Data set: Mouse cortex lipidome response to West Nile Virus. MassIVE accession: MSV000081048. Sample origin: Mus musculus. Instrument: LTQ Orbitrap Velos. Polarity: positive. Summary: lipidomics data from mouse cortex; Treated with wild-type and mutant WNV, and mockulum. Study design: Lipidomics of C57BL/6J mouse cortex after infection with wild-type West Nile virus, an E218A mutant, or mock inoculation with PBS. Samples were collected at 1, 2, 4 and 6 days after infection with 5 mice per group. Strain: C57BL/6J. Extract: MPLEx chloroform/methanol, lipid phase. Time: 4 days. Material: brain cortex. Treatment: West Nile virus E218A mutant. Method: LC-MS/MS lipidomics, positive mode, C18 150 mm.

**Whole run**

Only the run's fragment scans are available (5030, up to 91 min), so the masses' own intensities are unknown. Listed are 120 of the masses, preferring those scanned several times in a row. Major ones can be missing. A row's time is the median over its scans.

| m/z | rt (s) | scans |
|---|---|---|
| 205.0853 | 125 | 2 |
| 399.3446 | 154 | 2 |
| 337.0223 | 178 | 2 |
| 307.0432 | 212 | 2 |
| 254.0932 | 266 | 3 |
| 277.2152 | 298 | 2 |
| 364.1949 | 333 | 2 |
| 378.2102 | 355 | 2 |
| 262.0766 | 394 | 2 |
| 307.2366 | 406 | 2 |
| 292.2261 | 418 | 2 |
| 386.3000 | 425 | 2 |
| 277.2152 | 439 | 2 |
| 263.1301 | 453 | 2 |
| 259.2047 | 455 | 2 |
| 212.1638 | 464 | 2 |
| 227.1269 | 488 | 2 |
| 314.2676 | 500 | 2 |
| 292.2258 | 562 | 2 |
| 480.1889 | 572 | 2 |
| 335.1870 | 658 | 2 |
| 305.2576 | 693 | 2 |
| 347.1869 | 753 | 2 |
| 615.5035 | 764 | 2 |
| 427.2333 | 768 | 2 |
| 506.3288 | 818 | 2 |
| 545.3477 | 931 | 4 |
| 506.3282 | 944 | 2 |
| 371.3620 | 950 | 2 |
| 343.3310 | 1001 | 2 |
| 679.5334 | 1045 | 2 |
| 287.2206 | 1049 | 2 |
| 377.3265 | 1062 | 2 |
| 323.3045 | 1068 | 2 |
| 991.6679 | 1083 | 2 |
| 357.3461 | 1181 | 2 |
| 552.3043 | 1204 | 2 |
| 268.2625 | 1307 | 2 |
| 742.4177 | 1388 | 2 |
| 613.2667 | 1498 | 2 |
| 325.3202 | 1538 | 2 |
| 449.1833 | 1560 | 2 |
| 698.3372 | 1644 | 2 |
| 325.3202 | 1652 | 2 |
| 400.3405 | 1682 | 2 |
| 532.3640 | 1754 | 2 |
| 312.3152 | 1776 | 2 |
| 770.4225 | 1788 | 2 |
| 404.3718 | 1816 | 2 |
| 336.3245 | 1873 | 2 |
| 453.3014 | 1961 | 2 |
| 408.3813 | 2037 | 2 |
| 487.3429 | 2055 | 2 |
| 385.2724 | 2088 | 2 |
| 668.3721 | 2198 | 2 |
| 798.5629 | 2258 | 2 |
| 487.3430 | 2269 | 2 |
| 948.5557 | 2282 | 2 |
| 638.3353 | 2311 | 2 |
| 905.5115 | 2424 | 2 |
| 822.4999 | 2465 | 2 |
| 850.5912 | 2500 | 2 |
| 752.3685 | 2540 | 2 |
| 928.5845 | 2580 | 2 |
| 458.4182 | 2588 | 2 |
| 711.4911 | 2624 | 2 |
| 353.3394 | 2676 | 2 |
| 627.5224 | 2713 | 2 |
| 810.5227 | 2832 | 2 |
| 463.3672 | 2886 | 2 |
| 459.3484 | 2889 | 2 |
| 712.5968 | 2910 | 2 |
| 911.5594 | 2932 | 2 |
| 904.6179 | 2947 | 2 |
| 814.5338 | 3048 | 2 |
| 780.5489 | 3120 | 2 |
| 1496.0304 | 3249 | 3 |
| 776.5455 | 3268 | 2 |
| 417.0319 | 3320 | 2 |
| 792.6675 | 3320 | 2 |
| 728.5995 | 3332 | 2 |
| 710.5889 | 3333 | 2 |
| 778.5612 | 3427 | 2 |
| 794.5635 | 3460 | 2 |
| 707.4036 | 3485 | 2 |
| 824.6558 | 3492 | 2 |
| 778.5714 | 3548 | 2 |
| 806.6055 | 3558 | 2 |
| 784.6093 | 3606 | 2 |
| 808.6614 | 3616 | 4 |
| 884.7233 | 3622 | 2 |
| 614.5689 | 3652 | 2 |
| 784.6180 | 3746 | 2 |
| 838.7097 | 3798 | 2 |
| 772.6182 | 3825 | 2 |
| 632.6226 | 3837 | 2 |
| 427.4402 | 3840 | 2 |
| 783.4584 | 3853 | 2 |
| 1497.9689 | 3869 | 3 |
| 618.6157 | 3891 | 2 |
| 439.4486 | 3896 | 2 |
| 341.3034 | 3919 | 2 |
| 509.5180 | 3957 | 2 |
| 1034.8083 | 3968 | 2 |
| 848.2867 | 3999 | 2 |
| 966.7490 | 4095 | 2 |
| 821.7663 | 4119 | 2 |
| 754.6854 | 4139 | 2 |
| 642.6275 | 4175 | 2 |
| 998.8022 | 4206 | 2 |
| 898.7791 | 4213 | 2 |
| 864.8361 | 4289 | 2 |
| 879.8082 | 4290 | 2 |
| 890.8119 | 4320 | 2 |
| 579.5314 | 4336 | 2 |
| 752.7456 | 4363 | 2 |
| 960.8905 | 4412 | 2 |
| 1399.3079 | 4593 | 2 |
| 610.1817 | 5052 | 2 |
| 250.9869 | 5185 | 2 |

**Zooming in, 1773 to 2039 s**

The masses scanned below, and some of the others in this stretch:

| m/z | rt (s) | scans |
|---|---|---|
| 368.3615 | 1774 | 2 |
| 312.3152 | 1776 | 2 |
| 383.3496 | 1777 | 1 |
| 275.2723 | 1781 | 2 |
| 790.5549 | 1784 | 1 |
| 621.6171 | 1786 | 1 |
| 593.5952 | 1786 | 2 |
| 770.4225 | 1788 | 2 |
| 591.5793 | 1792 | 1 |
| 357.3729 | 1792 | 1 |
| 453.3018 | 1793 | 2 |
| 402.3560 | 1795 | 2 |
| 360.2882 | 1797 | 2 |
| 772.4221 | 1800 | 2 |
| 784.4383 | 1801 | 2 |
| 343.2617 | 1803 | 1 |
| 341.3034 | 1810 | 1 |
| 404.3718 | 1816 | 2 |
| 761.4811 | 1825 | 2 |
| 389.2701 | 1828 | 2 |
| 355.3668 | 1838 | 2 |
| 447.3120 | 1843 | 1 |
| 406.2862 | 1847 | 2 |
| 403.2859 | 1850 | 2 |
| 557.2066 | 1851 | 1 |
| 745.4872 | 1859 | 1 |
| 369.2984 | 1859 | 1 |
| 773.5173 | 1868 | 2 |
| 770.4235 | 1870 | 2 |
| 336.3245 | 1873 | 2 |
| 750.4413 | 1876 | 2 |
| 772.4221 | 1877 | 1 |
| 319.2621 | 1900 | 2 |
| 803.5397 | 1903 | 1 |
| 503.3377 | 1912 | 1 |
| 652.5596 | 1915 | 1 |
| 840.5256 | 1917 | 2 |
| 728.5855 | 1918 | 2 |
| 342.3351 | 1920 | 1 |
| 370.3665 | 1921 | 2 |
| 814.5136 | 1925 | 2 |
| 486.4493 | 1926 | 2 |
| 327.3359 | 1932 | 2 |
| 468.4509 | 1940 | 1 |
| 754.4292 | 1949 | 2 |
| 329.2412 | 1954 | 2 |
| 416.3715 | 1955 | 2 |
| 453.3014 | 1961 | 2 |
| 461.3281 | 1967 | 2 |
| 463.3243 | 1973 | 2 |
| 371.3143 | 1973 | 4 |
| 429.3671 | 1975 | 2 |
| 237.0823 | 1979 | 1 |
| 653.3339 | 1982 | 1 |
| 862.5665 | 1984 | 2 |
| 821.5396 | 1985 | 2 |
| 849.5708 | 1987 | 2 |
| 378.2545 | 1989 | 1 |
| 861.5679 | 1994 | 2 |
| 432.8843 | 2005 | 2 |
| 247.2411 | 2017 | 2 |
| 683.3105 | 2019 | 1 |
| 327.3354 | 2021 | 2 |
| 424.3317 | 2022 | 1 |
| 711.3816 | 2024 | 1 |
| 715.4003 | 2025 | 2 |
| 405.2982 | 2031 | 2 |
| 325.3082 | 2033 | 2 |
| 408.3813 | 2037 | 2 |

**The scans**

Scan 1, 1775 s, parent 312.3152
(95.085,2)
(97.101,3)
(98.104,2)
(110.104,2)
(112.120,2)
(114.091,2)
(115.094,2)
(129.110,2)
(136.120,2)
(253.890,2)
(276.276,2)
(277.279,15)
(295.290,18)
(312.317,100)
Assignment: Losses from the precursor: NH3 to 295.290, H2O + NH3 to 277.279. By mass alone: 97.101 C7H13+, 95.085 C7H11+.

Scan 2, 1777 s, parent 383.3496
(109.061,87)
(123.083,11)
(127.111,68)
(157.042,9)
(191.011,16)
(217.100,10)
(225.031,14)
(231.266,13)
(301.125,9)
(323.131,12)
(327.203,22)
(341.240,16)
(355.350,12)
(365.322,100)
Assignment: Ion formula probably C24H47O3+. A better scan would help confirm this.

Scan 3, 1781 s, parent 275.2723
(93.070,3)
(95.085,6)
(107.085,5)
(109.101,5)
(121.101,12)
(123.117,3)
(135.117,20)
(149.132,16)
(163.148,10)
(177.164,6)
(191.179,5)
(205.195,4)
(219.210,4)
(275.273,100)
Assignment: The ion is C20H35+.

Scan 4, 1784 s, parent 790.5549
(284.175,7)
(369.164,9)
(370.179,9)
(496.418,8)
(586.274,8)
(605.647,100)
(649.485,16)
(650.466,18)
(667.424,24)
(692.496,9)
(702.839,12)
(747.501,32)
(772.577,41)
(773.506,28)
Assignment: Ion formula probably C42H81NO10P+. A better scan would help confirm this. Much of the strong signal is not assigned to this ion.

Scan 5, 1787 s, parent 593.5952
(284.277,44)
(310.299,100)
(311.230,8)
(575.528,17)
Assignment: Ion formula probably C38H77N2O2+. A better scan would help confirm this.

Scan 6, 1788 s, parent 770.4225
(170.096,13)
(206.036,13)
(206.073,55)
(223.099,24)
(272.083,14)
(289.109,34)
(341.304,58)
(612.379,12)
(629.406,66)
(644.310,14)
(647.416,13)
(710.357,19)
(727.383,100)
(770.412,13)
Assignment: Losses from the precursor: C2H8NO4P to 629.406. By mass alone: 170.096 C12H12N+.

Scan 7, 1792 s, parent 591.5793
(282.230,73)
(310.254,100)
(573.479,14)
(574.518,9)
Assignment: Ion formula probably C38H75N2O2+. A better scan would help confirm this.

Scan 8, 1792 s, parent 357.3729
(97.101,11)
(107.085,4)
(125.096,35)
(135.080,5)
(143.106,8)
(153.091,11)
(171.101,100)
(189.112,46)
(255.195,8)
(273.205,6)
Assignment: By mass alone: 143.106 C8H15O2+, 135.080 C9H11O+, 125.096 C8H13O+, 97.101 C7H13+.

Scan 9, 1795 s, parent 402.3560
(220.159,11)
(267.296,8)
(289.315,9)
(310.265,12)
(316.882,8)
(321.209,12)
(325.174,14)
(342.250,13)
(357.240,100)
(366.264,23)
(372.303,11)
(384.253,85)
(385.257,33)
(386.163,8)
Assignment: Ion formula probably C23H48NO4+. A better scan would help confirm this. Much of the strong signal is not assigned to this ion.

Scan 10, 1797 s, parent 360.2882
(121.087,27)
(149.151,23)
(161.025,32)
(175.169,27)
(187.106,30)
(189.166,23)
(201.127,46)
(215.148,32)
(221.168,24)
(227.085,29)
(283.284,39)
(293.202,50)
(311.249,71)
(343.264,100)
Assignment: Peaks explained: 343.264 C23H35O2+, 201.127 C14H17O+, 175.169 C10H23O2+. Ion formula probably C23H38NO2+. Much of the strong signal is not assigned to this ion.

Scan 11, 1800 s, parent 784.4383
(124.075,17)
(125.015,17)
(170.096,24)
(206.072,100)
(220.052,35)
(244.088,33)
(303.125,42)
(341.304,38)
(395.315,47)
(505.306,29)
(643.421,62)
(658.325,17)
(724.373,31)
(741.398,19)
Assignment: Losses from the precursor: C2H8NO4P to 643.421. By mass alone: 170.096 C12H12N+, 124.075 C7H10NO+.

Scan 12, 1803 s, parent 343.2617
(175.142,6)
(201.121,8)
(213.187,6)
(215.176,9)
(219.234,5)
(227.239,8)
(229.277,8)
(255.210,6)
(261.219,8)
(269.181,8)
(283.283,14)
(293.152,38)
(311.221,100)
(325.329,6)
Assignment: The ion is C23H35O2+. A better scan would help confirm this. Much of the strong signal is not assigned to this ion.

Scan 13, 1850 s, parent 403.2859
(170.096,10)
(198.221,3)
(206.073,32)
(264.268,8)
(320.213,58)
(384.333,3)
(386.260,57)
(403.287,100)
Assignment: Tentative formulas, best first: C25H40ClN2+, score 0.52. If right, neutral C25H39ClN2, [M+H]+. If C25H40ClN2+: fragment formulas: 386.260 C25H37ClN+, 320.213 C20H31ClN+. Losses from the precursor: NH3 to 386.260.

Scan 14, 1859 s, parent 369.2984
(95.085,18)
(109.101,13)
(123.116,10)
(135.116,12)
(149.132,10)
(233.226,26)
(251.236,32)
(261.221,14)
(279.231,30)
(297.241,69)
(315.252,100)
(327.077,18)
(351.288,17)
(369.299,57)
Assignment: Fragments: 315.252 C18H35O4+, 297.241 C18H33O3+, 251.236 C17H31O+. The ion is C22H41O4+.
Chance of each structure: 1,6-dioxacyclotetracosane-7,24-dione, O=C1CCCCCCCCCCCCCCCCC(=O)OCCCCO1 as [M+H]+: 25%; O=C(O)CCCCCCCCCCCCCCCCC(=O)OCCCCO as [M+H-H2O]+ (in silico): 4%; none of these: 71%

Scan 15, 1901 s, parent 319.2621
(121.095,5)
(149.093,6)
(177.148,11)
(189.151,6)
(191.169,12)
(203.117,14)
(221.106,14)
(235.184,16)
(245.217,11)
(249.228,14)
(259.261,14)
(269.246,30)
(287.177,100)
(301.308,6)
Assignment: The ion is C21H35O2+. A better scan would help confirm this. Much of the strong signal is not assigned to this ion.

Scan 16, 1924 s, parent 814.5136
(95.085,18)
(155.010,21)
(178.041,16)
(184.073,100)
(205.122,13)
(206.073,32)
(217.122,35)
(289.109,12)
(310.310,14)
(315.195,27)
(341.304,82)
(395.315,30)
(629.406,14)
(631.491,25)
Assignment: By mass alone: 95.085 C7H11+.

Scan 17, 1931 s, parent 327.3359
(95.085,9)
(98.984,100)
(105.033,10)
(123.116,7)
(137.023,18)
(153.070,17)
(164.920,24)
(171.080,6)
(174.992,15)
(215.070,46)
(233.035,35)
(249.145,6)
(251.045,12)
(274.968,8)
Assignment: By mass alone: 123.116 C9H15+, 95.085 C7H11+.

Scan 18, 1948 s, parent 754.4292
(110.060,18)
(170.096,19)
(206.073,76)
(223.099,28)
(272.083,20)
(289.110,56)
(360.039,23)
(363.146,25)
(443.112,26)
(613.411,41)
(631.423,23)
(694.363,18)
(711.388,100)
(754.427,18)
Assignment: Losses from the precursor: C2H8NO4P to 613.411. By mass alone: 170.096 C12H12N+, 110.060 C6H8NO+.

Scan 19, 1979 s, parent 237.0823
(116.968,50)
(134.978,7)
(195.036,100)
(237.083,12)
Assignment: Likely inorganic or metal-containing ion.

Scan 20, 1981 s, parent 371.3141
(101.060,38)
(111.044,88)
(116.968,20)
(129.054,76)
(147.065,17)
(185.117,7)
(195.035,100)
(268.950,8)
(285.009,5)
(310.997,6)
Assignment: Assigned ions: 129.054 C6H9O3+, 111.044 C6H7O2+. The ion is C22H43O4+.

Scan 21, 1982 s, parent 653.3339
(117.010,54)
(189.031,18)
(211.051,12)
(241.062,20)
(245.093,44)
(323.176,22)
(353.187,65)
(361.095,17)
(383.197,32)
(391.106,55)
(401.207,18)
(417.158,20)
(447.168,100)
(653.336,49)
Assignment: Fragments: 447.168 C20H33O7P2+, 391.106 C16H25O7P2+, 353.187 C19H30O4P+, 245.093 C11H18O4P+. Ion formula probably C34H55O8P2+.

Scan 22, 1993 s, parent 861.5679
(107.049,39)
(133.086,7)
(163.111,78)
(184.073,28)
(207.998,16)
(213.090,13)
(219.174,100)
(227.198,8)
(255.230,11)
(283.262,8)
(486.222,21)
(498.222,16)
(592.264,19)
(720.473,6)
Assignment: By mass alone: 163.111 C11H15O+, 133.086 C6H13O3+, 107.049 C7H7O+.

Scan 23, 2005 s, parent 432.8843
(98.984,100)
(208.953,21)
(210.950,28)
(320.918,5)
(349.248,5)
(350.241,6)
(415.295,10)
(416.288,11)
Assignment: Likely inorganic or metal-containing ion.

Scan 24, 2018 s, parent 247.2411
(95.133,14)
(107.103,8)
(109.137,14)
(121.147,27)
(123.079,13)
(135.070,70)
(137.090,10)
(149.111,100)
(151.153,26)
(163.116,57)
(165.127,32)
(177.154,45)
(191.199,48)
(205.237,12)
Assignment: The ion is C18H31+. A better scan would help confirm this. Much of the strong signal is not assigned to this ion.

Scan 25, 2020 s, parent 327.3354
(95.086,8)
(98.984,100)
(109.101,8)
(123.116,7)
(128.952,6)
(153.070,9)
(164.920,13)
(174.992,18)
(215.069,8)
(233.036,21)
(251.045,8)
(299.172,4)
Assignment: By mass alone: 123.116 C9H15+, 109.101 C8H13+, 95.086 C7H11+.

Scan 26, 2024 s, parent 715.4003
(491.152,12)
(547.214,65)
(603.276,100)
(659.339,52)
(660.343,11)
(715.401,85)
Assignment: Tentative formulas, best first: C38H60NaO11+, score 0.47; C40H59O11+, score 0.20. Losses from the precursor: C4H8 to 659.339.

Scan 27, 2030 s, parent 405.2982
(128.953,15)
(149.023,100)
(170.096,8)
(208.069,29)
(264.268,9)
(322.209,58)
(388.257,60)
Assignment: Ion formula probably C25H41O4+.

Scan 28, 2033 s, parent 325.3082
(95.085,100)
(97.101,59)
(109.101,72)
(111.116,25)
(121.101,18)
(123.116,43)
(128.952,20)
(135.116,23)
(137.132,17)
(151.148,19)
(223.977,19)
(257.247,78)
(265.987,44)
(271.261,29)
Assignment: Ion formula probably C21H41O2+.

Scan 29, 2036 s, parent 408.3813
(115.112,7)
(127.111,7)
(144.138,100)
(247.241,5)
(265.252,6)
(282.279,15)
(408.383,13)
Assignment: Fragments: 282.279 C18H36NO+, 144.138 C8H18NO+, 127.111 C8H15O+, 115.112 C7H15O+. The ion is C26H50NO2+.

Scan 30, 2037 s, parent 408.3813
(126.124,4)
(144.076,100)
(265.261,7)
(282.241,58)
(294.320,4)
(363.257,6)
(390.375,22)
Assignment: The ion is C26H50NO2+. A better scan would help confirm this.

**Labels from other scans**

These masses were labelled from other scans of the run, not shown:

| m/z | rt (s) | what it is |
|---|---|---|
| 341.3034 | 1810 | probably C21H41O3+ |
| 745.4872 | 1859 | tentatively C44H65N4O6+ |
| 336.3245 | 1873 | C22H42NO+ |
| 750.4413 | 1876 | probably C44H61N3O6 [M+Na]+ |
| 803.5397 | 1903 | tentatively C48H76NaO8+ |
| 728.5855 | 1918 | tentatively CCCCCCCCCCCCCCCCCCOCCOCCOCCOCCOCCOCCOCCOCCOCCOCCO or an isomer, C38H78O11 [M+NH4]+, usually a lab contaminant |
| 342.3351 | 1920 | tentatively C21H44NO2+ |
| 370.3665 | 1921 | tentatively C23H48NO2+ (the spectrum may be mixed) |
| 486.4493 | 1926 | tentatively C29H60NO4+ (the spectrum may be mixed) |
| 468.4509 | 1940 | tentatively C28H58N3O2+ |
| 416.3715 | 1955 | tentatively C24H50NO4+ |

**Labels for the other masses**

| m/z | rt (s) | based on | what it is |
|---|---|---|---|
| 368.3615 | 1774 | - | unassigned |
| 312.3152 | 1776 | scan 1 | unassigned |
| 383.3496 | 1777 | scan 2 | tentatively C24H47O3+ |
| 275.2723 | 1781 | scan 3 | C20H35+ |
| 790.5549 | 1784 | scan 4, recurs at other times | tentatively C42H81NO10P+ (the spectrum may be mixed) (perhaps background, or a peak's tail) |
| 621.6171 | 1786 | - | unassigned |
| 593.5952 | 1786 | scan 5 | tentatively C38H77N2O2+ |
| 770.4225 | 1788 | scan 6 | unassigned |
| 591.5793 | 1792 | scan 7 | tentatively C38H75N2O2+ |
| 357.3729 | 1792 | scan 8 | unassigned |
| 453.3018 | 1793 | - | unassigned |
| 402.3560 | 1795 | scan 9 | tentatively C23H48NO4+ (the spectrum may be mixed) |
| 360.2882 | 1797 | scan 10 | tentatively C23H38NO2+ (the spectrum may be mixed) |
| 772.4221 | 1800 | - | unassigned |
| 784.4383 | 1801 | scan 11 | unassigned |
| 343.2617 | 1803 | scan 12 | probably C23H35O2+ (the spectrum may be mixed) |
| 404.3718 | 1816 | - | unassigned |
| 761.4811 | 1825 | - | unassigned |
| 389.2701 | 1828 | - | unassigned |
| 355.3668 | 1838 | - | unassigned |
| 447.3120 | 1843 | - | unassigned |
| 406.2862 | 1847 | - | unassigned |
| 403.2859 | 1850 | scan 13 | unassigned |
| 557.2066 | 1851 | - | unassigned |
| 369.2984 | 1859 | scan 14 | C22H41O4+ |
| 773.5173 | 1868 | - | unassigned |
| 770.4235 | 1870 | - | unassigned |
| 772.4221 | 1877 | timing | probably [M+2Na-H]+ of the molecule that gives 750.4413 (C44H61N3O6) |
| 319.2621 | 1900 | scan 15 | probably C21H35O2+ (the spectrum may be mixed) |
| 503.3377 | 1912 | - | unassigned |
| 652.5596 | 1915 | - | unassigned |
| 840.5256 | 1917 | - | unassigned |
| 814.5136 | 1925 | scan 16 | unassigned |
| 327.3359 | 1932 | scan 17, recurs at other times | unassigned (perhaps background, or a peak's tail) |
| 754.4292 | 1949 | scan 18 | unassigned |
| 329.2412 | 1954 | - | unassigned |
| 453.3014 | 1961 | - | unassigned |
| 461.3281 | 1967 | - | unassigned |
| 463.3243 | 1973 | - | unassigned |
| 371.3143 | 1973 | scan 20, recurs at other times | C22H43O4+ (perhaps background, or a peak's tail) |
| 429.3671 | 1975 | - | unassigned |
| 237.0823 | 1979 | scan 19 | probably an inorganic or metal-containing ion |
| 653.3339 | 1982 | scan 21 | tentatively C34H55O8P2+ |
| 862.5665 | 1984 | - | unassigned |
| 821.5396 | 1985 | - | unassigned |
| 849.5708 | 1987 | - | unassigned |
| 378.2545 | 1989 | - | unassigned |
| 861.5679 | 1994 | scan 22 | unassigned |
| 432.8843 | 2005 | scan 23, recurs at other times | probably an inorganic or metal-containing ion (perhaps background, or a peak's tail) |
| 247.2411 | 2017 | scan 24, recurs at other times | probably C18H31+ (the spectrum may be mixed) (perhaps background, or a peak's tail) |
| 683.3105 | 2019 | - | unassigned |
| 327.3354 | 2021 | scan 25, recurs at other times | unassigned (perhaps background, or a peak's tail) |
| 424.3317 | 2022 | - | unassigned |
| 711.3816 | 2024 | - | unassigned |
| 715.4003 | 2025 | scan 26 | unassigned |
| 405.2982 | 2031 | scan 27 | tentatively C25H41O4+ |
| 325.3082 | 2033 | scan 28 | tentatively C21H41O2+ |
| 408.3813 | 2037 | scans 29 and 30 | C26H50NO2+ |

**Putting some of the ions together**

- At 1876 s, 2 masses probably come from one molecule, C44H61N3O6: 750.4413 [M+Na]+ and 772.4221 [M+2Na-H]+.